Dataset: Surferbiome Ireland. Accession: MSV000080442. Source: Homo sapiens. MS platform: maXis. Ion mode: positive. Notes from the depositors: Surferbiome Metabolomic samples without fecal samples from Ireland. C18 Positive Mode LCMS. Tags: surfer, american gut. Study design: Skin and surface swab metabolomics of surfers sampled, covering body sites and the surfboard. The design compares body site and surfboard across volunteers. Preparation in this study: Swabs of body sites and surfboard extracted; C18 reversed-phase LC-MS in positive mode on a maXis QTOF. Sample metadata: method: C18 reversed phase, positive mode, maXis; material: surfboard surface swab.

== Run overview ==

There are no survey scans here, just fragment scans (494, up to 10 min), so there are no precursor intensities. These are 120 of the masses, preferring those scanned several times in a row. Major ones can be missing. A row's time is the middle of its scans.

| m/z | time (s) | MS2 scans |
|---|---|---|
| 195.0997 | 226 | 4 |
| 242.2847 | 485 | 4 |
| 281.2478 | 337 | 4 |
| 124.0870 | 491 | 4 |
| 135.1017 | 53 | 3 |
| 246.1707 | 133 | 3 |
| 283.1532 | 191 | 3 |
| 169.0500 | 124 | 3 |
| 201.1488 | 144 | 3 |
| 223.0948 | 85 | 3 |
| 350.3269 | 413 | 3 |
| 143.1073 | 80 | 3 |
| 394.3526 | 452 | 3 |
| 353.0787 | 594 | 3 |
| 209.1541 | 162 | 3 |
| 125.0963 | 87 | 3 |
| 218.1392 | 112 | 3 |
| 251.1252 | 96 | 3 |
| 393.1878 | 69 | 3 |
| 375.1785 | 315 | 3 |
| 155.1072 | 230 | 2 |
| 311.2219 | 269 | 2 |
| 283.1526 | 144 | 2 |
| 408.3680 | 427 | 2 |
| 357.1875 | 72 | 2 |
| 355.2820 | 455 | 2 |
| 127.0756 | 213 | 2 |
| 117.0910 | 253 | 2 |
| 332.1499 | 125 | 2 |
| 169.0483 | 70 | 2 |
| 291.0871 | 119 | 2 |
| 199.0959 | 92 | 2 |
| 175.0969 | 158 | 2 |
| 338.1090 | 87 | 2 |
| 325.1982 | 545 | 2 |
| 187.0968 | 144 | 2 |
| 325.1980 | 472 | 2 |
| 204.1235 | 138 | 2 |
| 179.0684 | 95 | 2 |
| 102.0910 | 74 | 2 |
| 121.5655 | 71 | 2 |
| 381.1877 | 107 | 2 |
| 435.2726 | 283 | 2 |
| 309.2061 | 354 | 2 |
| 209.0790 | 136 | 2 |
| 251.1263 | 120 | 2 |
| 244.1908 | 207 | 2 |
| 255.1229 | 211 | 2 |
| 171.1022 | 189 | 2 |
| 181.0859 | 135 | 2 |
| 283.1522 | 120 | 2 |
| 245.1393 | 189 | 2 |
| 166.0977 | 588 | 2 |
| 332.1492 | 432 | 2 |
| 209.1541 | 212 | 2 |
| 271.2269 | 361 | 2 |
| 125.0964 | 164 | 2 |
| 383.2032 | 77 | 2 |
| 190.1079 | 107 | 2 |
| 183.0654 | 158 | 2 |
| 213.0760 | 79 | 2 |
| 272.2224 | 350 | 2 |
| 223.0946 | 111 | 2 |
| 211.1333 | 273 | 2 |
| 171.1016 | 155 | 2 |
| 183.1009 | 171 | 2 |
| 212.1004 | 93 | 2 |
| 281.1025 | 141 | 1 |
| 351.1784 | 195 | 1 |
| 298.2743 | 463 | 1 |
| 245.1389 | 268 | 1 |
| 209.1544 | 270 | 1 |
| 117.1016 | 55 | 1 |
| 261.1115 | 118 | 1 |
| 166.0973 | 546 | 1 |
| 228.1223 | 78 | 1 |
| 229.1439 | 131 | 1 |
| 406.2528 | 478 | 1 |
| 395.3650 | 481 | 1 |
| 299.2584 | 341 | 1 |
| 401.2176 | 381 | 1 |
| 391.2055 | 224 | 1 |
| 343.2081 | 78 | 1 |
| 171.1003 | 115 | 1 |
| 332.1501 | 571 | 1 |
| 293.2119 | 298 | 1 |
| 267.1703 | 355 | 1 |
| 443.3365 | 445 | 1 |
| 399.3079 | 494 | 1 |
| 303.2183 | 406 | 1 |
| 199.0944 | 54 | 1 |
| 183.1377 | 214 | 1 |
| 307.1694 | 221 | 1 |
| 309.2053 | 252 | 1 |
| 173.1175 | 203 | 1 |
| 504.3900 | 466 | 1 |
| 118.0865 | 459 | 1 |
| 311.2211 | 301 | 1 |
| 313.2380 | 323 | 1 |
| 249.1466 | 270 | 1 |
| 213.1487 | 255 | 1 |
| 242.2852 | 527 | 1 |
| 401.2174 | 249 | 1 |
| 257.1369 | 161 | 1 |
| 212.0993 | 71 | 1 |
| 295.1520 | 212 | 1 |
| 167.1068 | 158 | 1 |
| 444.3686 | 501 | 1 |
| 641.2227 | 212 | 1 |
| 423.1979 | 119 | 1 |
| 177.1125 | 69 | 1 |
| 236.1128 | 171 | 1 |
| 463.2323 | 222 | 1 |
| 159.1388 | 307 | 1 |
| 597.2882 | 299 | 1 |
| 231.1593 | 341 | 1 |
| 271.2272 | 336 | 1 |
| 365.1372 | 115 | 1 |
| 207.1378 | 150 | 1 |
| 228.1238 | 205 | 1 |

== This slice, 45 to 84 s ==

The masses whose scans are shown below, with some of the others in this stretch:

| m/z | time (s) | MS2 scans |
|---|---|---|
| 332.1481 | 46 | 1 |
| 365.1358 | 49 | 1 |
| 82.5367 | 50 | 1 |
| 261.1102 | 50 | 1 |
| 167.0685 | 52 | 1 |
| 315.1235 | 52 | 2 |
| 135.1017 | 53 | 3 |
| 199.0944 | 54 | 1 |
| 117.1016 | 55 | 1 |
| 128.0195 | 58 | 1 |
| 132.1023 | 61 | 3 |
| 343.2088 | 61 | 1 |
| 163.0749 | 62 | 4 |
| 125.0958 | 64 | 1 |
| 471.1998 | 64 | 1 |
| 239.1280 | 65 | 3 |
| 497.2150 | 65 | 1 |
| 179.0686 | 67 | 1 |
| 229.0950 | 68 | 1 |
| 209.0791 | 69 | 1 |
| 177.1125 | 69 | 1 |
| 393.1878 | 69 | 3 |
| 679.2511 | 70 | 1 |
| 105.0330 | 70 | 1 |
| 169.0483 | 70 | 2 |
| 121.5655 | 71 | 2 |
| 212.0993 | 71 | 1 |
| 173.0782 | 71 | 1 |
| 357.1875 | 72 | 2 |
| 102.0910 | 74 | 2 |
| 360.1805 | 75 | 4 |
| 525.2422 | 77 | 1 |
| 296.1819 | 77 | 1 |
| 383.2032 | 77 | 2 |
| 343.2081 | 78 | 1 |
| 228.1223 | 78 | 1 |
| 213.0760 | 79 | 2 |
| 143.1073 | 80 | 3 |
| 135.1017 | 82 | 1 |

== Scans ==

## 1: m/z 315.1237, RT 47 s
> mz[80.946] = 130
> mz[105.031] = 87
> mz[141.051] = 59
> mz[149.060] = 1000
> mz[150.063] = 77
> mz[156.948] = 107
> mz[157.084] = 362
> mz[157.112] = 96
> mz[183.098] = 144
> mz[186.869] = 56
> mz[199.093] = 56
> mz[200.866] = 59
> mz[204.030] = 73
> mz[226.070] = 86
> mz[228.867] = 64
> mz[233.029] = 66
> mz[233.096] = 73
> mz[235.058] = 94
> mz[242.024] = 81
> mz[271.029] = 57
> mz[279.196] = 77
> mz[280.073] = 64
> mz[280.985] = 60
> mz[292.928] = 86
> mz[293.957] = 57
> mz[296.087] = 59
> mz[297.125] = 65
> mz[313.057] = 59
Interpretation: Likely formula C18H18O5 ([M+H]+, ion C18H19O5+).
Peak formulas, by exact mass:
- 149.060 = C9H9O2+
- 233.096 = C17H13O+
Ranked candidates for C18H18O5 [M+H]+:
- Diethylene glycol dibenzoate, O=C(OCCOCCOC(=O)c1ccccc1)c1ccccc1: 0.39
- not listed: 0.61

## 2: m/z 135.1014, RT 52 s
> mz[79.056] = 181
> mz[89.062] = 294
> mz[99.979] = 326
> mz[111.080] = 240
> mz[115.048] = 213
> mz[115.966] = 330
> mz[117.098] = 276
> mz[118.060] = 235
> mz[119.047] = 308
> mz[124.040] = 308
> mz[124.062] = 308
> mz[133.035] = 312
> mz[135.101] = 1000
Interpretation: Composition C6H15O3+; not identified further. This scan alone may not settle the call. Much of the strong signal is not assigned to this ion.

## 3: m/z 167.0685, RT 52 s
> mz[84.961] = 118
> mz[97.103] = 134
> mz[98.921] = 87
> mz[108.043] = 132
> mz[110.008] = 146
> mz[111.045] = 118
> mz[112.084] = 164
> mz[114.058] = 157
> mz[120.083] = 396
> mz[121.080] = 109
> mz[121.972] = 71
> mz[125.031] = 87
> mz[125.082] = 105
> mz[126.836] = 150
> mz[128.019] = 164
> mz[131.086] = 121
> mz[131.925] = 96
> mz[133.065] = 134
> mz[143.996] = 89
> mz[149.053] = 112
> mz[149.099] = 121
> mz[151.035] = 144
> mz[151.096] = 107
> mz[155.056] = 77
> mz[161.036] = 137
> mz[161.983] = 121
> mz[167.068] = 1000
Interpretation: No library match. Formula: undetermined. Low-mass fragments fit 111.045 C6H7O2+.

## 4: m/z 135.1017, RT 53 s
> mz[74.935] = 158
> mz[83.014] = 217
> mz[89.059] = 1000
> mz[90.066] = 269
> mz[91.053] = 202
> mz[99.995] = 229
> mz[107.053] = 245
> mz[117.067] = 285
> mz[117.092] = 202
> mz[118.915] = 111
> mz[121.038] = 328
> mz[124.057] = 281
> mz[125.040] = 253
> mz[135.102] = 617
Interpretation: Likely formula C6H14O3 ([M+H]+, ion C6H15O3+). Much of the strong signal is not assigned to this ion.

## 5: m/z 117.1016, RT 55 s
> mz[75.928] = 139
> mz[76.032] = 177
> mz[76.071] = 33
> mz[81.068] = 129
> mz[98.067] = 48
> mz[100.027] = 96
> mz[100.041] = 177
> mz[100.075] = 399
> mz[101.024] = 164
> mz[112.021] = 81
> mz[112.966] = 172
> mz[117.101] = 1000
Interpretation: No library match. Formula: undetermined. Precursor loses NH3 to 100.075.

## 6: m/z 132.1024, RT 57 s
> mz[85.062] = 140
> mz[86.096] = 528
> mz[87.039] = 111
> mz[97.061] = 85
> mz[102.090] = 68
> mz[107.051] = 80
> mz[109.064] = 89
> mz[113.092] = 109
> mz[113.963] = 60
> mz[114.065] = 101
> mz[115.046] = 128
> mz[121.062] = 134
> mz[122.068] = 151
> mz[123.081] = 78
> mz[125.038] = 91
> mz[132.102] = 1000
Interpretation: Likely formula C6H13NO2 ([M+H]+, ion C6H14NO2+).

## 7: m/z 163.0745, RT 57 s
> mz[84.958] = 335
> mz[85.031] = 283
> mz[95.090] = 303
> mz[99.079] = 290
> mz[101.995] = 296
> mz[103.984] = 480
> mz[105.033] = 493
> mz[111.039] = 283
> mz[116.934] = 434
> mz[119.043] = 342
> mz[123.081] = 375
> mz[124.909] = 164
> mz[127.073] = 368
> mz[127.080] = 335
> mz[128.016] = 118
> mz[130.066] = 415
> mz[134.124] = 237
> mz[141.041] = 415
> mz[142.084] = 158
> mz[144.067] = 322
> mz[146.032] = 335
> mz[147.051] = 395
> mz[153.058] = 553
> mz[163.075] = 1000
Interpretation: Tentative composition C10H11O2+. This scan alone may not settle the call. Much of the strong signal is not assigned to this ion.

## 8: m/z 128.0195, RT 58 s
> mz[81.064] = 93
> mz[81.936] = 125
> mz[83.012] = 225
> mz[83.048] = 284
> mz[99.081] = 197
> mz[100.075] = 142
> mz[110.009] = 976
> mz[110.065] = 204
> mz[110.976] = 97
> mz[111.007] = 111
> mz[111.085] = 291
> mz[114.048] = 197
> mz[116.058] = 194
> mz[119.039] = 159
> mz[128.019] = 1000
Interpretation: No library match. Formula: undetermined. Precursor loses H2O to 110.009. Low-mass fragments fit 83.012 C4H3O2+.

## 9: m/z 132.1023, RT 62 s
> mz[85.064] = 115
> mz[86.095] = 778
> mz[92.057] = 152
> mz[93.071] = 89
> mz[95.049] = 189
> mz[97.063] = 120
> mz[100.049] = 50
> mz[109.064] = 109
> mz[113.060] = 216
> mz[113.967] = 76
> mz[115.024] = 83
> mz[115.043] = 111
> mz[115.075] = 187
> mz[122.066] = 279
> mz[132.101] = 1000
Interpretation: Composition C6H14NO2+; not identified further. This scan alone may not settle the call.

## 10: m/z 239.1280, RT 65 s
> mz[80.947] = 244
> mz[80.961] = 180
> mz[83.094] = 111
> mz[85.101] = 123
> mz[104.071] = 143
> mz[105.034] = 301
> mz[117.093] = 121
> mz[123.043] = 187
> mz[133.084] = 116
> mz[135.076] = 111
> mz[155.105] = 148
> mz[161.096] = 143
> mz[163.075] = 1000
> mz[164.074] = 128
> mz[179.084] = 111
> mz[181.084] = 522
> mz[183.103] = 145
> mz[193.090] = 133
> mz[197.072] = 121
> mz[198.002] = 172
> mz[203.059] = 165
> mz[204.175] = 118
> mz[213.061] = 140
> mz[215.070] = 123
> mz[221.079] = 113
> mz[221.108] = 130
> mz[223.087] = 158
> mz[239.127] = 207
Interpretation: Likely formula C13H18O4 ([M+H]+, ion C13H19O4+). Much of the strong signal is not assigned to this ion.

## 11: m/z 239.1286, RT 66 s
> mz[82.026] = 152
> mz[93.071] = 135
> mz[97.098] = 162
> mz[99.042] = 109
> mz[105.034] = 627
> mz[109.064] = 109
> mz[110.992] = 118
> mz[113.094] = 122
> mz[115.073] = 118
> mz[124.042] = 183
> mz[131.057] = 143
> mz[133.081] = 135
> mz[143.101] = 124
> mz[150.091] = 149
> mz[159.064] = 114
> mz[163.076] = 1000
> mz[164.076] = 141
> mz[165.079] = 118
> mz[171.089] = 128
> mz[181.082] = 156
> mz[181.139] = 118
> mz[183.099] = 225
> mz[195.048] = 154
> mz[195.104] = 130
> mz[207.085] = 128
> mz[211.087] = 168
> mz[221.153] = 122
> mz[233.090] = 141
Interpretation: Likely formula C13H18O4 ([M+H]+, ion C13H19O4+). Much of the strong signal is not assigned to this ion.

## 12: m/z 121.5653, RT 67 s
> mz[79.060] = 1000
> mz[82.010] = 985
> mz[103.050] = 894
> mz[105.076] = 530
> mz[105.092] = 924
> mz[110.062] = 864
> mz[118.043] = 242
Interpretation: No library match. Formula: undetermined.

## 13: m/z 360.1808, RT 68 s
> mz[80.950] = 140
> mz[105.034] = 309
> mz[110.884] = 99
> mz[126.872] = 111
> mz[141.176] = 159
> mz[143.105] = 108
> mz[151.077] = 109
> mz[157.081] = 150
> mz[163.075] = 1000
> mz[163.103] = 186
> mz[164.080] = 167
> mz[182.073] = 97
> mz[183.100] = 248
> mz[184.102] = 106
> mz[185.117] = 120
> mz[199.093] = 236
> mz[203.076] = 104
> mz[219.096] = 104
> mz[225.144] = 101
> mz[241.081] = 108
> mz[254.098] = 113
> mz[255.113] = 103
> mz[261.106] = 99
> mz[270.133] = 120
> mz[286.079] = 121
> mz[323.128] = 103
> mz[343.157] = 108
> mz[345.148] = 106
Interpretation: Likely formula C20H25NO5 ([M+H]+, ion C20H26NO5+). Much of the strong signal is not assigned to this ion.

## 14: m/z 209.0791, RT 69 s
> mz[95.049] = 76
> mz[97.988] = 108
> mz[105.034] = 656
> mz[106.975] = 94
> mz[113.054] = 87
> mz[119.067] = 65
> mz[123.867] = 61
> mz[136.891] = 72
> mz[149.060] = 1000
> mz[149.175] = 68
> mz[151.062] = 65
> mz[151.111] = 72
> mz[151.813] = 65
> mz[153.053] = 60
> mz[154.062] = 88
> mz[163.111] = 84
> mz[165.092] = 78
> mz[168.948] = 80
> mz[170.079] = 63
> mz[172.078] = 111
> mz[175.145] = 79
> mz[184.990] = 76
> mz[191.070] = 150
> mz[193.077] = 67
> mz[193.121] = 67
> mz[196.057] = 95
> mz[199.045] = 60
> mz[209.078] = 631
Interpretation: Tentative composition C9H14NaO4+.
Peak formulas, by exact mass:
- 95.049 = C6H7O+
- 105.034 = C7H5O+
- 149.060 = C9H9O2+
- 153.053 = C6H10NaO3+
- 209.078 = C9H14NaO4+ precursor

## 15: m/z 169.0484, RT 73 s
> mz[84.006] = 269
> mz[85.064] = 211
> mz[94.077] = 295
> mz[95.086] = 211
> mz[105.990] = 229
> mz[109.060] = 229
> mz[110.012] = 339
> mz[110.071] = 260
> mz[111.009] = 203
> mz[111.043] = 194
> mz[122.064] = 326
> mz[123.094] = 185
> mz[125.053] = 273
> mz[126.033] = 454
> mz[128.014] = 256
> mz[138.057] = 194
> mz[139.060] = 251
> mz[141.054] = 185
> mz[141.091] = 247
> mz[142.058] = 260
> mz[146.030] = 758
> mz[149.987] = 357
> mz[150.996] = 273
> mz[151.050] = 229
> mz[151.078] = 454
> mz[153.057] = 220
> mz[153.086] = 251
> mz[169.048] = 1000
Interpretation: Tentative composition C6H10NaO4+. This spectrum alone may not be enough to confirm it. Much of the strong signal is not assigned to this ion.

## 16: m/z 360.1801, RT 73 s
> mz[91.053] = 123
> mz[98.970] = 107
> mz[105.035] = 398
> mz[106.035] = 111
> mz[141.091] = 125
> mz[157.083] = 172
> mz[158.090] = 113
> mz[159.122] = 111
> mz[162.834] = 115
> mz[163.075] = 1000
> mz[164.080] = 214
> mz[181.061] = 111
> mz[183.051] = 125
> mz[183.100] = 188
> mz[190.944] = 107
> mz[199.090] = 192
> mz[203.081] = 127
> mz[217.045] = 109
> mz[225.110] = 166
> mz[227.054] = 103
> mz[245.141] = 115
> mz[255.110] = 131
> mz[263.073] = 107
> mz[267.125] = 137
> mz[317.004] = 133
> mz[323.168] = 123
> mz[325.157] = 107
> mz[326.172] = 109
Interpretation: Tentative composition C20H26NO5+. This scan alone may not settle the call.

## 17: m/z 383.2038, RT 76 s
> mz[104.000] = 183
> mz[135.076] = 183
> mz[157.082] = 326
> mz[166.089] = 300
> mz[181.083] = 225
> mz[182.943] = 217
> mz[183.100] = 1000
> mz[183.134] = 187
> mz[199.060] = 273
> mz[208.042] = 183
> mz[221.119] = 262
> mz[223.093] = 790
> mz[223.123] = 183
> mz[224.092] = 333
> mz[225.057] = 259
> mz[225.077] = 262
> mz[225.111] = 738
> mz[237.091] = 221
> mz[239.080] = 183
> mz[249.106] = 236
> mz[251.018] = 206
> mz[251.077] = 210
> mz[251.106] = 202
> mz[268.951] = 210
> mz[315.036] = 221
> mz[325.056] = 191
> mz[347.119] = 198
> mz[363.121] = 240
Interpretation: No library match. Formula: undetermined.

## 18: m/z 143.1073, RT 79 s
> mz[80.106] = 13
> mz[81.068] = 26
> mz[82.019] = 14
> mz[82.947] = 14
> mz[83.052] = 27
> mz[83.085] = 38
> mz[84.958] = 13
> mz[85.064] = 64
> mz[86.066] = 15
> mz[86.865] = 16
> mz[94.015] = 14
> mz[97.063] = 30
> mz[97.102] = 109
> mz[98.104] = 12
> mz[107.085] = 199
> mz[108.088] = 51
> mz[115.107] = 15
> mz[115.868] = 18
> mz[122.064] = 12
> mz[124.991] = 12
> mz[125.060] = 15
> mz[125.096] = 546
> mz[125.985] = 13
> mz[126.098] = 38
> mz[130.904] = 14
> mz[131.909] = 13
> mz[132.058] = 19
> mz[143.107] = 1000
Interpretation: Likely formula C8H14O2 ([M+H]+, ion C8H15O2+). This scan alone may not settle the call.
Peak formulas, by exact mass:
- 83.085 = C6H11+
- 85.064 = C5H9O+
- 97.102 = C7H13+
- 107.085 = C8H11+
- 125.096 = C8H13O+
- 143.107 = C8H15O2+ precursor
Ranked candidates for C8H14O2 [M+H]+:
- gamma-Octanolactone, CCCCC1CCC(=O)O1: 0.09
- 3,6-Octanedione, CCC(=O)CCC(=O)CC: 0.04
- 6-methylheptane-2,5-dione, CC(=O)CCC(=O)C(C)C: 0.03
- 3-methylheptane-2,6-dione, CC(=O)CCC(C)C(C)=O: 0.03
- 2,5-Octanedione, CCCC(=O)CCC(C)=O: 0.03
- not listed: 0.78

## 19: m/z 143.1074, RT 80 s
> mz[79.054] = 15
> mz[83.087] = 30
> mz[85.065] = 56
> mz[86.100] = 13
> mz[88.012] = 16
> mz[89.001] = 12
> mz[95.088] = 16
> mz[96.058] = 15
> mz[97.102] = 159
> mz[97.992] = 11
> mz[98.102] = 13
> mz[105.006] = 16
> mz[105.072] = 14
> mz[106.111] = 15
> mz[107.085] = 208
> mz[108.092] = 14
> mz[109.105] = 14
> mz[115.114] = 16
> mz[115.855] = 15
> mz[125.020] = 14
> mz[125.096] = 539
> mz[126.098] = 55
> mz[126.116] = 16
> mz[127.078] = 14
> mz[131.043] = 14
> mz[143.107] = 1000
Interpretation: Likely formula C8H14O2 ([M+H]+, ion C8H15O2+).
Peak formulas, by exact mass:
- 85.065 = C5H9O+
- 97.102 = C7H13+
- 107.085 = C8H11+
- 125.096 = C8H13O+
- 143.107 = C8H15O2+ precursor
Ranked candidates for C8H14O2 [M+H]+:
- gamma-Octanolactone, CCCCC1CCC(=O)O1: 0.10
- 3,6-Octanedione, CCC(=O)CCC(=O)CC: 0.04
- 6-methylheptane-2,5-dione, CC(=O)CCC(=O)C(C)C: 0.04
- 3-methylheptane-2,6-dione, CC(=O)CCC(C)C(C)=O: 0.03
- 2,5-Octanedione, CCCC(=O)CCC(C)=O: 0.03
- not listed: 0.76

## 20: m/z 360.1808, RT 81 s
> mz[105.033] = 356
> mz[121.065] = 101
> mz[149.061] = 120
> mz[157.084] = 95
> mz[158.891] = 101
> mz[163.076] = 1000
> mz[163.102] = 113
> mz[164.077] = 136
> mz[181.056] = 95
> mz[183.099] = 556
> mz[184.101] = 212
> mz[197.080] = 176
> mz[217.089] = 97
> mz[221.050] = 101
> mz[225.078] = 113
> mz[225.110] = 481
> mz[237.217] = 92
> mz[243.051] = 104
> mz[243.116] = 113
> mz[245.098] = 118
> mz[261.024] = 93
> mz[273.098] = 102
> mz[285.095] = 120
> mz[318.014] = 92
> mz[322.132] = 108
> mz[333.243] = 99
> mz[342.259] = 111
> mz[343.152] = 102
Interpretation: Tentative composition C20H26NO5+.

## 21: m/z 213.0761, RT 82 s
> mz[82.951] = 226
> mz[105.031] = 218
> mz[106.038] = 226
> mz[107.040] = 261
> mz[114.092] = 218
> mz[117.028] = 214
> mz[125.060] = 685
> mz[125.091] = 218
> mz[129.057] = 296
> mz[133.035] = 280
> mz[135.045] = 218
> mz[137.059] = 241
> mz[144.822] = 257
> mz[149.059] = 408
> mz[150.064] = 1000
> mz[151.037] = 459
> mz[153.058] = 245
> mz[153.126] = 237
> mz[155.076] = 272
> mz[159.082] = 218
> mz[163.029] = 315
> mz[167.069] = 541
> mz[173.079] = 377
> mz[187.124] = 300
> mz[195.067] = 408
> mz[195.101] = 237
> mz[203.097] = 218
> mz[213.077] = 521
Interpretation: Likely formula C10H12O5 ([M+H]+, ion C10H13O5+). Much of the strong signal is not assigned to this ion.

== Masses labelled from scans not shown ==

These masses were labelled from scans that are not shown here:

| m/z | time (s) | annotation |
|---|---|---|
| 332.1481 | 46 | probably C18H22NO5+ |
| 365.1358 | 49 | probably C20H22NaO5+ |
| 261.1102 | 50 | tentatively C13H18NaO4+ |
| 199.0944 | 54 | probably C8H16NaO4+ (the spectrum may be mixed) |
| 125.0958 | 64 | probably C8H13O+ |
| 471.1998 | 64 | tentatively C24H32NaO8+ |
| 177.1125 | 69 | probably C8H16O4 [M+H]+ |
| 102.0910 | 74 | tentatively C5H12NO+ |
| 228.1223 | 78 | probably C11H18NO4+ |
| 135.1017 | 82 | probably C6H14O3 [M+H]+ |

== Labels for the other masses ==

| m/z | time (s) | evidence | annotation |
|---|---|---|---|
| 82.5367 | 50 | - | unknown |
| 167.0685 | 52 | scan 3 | unknown |
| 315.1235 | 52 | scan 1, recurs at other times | probably C18H18O5 [M+H]+ (perhaps background, or a peak's tail) |
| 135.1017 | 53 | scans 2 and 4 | probably C6H14O3 [M+H]+ (the spectrum may be mixed) |
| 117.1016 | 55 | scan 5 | unknown |
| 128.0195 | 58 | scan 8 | unknown |
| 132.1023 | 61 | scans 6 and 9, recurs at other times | probably C6H13NO2 [M+H]+ (perhaps background, or a peak's tail) |
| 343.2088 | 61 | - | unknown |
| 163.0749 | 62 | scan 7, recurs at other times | tentatively C10H11O2+ (the spectrum may be mixed) (perhaps background, or a peak's tail) |
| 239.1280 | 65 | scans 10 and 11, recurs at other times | probably C13H18O4 [M+H]+ (the spectrum may be mixed) (perhaps background, or a peak's tail) |
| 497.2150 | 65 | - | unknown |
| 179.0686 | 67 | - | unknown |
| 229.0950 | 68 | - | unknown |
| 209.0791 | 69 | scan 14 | tentatively C9H14NaO4+ |
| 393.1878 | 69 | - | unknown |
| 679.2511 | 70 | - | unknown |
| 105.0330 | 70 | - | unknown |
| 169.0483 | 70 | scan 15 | tentatively C6H10NaO4+ (the spectrum may be mixed) |
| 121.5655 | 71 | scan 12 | unknown |
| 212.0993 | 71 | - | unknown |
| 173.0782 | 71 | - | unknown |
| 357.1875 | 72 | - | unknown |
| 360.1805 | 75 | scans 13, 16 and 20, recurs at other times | probably C20H25NO5 [M+H]+ (the spectrum may be mixed) (perhaps background, or a peak's tail) |
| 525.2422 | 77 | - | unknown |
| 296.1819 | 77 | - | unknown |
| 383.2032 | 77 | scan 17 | unknown |
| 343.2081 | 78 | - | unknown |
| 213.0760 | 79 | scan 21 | probably C10H12O5 [M+H]+ (the spectrum may be mixed) |
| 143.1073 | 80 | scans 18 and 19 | probably C8H14O2 [M+H]+ |